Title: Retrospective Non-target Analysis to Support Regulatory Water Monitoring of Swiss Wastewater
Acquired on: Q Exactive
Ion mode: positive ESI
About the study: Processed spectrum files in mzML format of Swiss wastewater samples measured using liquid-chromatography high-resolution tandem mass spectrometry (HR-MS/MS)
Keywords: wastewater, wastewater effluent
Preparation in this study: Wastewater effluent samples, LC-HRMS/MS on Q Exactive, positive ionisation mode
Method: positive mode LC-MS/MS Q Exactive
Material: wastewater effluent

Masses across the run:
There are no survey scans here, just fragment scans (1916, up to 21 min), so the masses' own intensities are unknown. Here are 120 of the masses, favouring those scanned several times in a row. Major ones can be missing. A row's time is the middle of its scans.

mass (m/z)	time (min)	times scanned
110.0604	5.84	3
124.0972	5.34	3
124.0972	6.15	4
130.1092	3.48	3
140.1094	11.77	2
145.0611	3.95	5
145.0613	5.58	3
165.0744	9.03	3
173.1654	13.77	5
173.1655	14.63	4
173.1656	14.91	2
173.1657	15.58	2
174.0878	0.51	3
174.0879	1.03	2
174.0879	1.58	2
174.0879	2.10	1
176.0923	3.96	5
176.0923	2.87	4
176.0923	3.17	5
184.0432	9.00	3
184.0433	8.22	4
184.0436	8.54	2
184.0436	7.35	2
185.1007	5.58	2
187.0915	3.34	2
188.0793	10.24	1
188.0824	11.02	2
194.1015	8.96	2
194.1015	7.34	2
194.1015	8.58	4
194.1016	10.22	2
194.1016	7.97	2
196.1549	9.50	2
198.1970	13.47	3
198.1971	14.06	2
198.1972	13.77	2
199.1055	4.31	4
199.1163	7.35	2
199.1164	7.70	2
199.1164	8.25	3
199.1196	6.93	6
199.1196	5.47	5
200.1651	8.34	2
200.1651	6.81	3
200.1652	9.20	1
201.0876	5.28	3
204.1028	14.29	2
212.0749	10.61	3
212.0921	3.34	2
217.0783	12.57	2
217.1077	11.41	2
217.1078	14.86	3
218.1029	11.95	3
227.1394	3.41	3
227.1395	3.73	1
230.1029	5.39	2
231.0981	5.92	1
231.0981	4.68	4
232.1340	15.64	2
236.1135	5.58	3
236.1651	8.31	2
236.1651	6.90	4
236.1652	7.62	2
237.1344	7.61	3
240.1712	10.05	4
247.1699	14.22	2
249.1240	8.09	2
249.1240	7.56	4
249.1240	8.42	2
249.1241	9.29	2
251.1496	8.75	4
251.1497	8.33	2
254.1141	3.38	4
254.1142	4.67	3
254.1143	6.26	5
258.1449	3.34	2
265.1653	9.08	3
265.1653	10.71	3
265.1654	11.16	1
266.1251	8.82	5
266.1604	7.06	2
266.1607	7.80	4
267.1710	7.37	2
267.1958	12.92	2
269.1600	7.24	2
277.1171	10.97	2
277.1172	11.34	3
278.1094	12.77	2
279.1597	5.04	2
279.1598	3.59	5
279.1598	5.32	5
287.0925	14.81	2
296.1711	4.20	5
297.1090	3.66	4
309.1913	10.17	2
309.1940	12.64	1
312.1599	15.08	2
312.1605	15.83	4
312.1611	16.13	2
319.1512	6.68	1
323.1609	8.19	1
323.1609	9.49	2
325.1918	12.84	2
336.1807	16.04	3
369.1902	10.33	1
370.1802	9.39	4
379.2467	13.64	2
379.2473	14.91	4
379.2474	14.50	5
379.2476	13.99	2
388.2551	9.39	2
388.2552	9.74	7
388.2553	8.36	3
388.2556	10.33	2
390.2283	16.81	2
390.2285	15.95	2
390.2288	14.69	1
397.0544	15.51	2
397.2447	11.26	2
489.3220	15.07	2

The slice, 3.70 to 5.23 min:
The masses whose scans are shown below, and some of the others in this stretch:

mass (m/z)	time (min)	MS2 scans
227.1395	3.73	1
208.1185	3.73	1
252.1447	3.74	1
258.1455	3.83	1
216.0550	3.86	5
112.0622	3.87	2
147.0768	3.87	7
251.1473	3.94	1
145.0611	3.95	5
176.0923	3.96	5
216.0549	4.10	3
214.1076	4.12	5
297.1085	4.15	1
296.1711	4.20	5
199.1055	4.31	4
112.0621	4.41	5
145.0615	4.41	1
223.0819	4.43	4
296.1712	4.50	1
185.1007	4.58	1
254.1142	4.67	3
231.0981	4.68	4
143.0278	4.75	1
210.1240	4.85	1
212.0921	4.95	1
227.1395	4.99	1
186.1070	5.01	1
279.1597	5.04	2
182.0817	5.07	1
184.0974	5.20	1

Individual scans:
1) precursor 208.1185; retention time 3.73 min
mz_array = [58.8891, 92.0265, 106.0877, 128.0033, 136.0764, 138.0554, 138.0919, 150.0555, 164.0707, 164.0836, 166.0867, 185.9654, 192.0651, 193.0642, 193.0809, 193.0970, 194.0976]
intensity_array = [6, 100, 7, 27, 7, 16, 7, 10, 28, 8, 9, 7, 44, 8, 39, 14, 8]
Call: No annotation.

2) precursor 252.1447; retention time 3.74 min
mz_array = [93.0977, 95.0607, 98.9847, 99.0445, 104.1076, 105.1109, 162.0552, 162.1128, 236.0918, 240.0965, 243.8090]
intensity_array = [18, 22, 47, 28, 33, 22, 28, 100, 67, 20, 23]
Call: By mass alone: 162.1128 C7H16NO3+, 104.1076 C5H14NO+, 95.0607 C5H7N2+. Possible markers: 104.1076 (choline).

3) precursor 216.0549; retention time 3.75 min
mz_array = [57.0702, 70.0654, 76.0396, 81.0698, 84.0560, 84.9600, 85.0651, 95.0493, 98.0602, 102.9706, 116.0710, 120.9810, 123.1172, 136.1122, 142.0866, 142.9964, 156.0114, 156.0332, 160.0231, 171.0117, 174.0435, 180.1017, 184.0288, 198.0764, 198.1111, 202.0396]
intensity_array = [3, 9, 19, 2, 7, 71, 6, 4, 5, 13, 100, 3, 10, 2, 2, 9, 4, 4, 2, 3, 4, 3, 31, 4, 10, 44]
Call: Probably not a sample metabolite as such: calcium adduct ion, CaC7H14NO4+.

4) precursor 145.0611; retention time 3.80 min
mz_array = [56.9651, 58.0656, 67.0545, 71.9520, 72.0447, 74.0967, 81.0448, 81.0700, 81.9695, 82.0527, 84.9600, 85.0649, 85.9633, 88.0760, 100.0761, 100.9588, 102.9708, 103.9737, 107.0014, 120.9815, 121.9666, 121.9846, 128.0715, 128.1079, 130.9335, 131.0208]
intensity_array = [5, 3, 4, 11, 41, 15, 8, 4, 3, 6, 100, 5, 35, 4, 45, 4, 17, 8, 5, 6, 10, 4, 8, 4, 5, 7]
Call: By mass alone: 81.0448 C4H5N2+, 72.0447 C3H6NO+.

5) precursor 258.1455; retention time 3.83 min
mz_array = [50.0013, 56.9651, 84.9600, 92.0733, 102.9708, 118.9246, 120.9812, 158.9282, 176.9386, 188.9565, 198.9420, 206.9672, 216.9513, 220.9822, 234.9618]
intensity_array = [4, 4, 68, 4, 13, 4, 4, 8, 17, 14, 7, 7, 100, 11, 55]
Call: Reads as inorganic or metal-containing ion.

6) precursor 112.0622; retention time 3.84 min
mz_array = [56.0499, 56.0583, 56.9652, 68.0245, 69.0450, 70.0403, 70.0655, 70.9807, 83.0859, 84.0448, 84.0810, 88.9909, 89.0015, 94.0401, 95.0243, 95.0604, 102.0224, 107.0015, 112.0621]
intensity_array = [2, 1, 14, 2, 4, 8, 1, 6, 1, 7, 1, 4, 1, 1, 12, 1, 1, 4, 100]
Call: The ion is C3H6N5+.

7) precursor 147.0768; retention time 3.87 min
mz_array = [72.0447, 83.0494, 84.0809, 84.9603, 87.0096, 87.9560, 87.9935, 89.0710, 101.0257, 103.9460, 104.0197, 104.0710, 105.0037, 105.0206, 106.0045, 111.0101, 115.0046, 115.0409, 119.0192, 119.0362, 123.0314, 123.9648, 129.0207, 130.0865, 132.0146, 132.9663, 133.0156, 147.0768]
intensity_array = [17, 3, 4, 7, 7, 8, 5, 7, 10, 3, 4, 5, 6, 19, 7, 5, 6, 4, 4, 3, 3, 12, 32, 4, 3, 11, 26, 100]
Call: The ion is C5H11N2O3+. A better scan would help confirm this.

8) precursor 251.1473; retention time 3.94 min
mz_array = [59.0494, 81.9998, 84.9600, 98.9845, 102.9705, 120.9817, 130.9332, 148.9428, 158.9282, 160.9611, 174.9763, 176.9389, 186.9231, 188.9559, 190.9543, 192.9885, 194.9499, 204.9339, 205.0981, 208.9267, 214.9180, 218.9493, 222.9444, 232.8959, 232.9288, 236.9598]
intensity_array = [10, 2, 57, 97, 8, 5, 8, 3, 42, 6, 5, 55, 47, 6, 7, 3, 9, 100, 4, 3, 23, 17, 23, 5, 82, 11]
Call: Reads as inorganic or metal-containing ion.

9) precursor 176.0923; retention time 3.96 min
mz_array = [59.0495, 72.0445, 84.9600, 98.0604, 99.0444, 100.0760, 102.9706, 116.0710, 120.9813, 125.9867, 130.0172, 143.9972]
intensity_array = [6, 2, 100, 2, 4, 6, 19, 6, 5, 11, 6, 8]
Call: Best ion formula, uncertain: C7H14NO4+.

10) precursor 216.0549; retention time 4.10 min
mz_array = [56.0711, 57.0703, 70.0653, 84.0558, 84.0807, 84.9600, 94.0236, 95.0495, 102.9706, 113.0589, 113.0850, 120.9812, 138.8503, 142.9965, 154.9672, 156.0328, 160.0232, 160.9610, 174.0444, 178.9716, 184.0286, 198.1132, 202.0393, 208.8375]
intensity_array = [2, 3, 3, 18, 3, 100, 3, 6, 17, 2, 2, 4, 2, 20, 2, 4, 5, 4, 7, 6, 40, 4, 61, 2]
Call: Probably not a sample metabolite as such: calcium adduct ion, CaC7H14NO4+.

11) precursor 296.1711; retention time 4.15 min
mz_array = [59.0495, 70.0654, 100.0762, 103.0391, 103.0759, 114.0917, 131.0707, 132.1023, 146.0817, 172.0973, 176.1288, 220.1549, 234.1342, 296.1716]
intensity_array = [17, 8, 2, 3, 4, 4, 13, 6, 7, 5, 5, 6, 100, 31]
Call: The ion is C12H26NO7+.
Annotated peaks: m/z 59.0495 C3H7O+; m/z 70.0654 C4H8N+; m/z 114.0917 C6H12NO+ (C6H14O6 lost); m/z 131.0707 C6H11O3+ (C6H15NO4 lost); m/z 132.1023 C6H14NO2+ (C6H12O5 lost); m/z 146.0817 C6H12NO3+ (C6H14O4 lost); m/z 176.1288 C8H18NO3+ (C4H8O4 lost); m/z 220.1549 C10H22NO4+ (C2H4O3 lost); m/z 234.1342 C10H20NO5+ (C2H6O2 lost); m/z 296.1716 C12H26NO7+ (precursor)

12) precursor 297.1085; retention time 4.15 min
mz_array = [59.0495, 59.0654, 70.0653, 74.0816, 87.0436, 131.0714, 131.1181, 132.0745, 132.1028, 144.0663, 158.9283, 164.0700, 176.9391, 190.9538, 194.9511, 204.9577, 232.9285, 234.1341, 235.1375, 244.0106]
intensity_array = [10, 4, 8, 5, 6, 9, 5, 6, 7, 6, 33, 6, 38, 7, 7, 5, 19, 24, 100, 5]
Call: Reads as inorganic or metal-containing ion. A better scan would help confirm this.

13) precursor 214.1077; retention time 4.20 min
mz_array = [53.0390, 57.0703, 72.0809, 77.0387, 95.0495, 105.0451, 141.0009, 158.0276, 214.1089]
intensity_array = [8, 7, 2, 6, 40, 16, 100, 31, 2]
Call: Best ion formula, uncertain: C10H16NO4+. This spectrum alone may not be enough to confirm it. Some main peaks are unassigned, so the spectrum may be mixed.

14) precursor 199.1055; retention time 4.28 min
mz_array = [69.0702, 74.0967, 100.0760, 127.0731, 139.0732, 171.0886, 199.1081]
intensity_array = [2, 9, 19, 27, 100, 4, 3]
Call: By mass alone: 100.0760 C5H10NO+, 74.0967 C4H12N+.

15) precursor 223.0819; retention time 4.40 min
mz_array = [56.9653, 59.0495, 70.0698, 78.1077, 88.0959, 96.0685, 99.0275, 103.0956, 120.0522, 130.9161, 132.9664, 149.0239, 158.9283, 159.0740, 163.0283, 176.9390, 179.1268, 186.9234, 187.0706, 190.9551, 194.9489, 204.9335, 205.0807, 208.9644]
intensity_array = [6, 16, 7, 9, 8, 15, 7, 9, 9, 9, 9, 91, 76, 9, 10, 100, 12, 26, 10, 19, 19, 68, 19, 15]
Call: Reads as inorganic or metal-containing ion.

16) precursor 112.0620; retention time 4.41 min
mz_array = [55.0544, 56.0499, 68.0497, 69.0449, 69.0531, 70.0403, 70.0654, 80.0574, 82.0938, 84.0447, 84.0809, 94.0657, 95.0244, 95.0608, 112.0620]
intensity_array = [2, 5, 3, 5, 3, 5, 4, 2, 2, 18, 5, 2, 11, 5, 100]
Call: The ion is C3H6N5+.

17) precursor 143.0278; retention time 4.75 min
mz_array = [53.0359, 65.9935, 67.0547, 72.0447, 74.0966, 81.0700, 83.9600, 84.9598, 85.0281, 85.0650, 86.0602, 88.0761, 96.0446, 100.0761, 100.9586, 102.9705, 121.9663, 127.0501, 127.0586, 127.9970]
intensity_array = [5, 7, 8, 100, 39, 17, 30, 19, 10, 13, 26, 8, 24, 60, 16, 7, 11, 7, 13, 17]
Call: By mass alone: 96.0446 C5H6NO+, 67.0547 C5H7+.

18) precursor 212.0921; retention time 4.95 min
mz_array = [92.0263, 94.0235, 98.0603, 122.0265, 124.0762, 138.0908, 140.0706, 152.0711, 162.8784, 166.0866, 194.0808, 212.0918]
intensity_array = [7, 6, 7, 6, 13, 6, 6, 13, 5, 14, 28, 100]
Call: The ion is C10H14NO4+.
Candidates for C10H13NO4 [M+H]+, with the chance of each: Farinomalein, CC(C)C1=CC(=O)N(CCC(=O)O)C1=O (28%); none of these (72%)
Annotated peaks: m/z 92.0263 C6H4O+•; m/z 98.0603 C5H8NO+ (C5H6O3 lost); m/z 124.0762 C7H10NO+ (C3H4O3 lost); m/z 138.0908 C8H12NO+ (C2H2O3 lost); m/z 140.0706 C7H10NO2+ (C3H4O2 lost); m/z 152.0711 C8H10NO2+ (C2H4O2 lost); m/z 166.0866 C9H12NO2+ (CH2O2 lost); m/z 194.0808 C10H12NO3+ (H2O lost); m/z 212.0918 C10H14NO4+ (precursor)

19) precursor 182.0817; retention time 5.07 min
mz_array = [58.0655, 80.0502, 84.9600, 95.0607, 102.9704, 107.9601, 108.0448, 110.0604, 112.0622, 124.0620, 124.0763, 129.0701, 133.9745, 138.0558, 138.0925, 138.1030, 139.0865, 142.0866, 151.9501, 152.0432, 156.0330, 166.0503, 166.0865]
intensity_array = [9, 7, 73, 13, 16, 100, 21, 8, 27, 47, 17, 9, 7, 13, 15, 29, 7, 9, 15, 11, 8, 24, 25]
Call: Best ion formula, uncertain: C9H12NO3+. This spectrum alone may not be enough to confirm it. Some main peaks are unassigned, so the spectrum may be mixed.

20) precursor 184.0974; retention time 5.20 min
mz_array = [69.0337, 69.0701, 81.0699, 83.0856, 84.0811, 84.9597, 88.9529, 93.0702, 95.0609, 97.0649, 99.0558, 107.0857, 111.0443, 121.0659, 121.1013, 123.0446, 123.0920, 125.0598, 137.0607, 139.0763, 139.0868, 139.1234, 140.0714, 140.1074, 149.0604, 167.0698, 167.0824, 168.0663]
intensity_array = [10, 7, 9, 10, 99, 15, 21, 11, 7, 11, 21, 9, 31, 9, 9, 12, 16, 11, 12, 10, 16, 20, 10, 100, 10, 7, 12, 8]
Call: Likely formula C9H13NO3 ([M+H]+, ion C9H14NO3+).
Annotated peaks: m/z 69.0337 C4H5O+ (C5H9NO2 lost); m/z 69.0701 C5H9+ (C4H5NO3 lost); m/z 81.0699 C6H9+ (C3H5NO3 lost); m/z 83.0856 C6H11+ (C3H3NO3 lost); m/z 84.0811 C5H10N+ (C4H4O3 lost); m/z 93.0702 C7H9+ (C2H5NO3 lost); m/z 97.0649 C6H9O+ (C3H5NO2 lost); m/z 107.0857 C8H11+ (CH3NO3 lost); m/z 111.0443 C6H7O2+ (C3H7NO lost); m/z 121.0659 C8H9O+ (CH5NO2 lost); m/z 123.0446 C7H7O2+ (C2H7NO lost); m/z 125.0598 C7H9O2+ (C2H5NO lost); m/z 137.0607 C8H9O2+ (CH5NO lost); m/z 139.0763 C8H11O2+ (CH3NO lost); m/z 140.0714 C7H10NO2+ (C2H4O lost); m/z 140.1074 C8H14NO+ (CO2 lost); m/z 149.0604 C9H9O2+ (H2O + NH3 lost); m/z 167.0698 C9H11O3+ (NH3 lost); m/z 168.0663 C8H10NO3+ (CH4 lost)

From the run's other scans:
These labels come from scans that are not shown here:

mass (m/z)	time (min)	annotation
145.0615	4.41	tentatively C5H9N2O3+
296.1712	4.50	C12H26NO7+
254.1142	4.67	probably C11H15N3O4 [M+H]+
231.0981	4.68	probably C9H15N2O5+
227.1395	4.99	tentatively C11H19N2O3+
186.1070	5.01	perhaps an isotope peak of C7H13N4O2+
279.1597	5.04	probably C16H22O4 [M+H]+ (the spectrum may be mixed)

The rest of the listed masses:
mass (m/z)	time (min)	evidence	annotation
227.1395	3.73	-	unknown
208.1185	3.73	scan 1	unknown
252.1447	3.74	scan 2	unknown
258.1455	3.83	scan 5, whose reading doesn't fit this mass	unknown
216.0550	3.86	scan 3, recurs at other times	probably a calcium adduct ion (perhaps background, or a peak's tail)
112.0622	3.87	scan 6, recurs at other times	probably C3H6N5+ (perhaps background, or a peak's tail)
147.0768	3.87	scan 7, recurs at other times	probably C5H11N2O3+ (perhaps background, or a peak's tail)
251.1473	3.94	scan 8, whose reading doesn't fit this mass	unknown
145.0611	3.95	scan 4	unknown
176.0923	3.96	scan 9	tentatively C7H14NO4+
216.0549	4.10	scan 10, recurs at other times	probably a calcium adduct ion (perhaps background, or a peak's tail)
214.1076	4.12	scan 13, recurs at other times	tentatively C10H16NO4+ (the spectrum may be mixed) (perhaps background, or a peak's tail)
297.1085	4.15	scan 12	probably an inorganic or metal-containing ion
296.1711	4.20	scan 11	C12H26NO7+
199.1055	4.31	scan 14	unknown
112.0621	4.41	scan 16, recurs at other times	probably C3H6N5+ (perhaps background, or a peak's tail)
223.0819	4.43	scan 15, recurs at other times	probably an inorganic or metal-containing ion (perhaps background, or a peak's tail)
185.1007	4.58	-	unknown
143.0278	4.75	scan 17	unknown
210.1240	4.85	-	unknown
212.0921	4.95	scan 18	C10H14NO4+
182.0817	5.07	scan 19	tentatively C9H12NO3+ (the spectrum may be mixed)
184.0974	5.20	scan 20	probably C9H13NO3 [M+H]+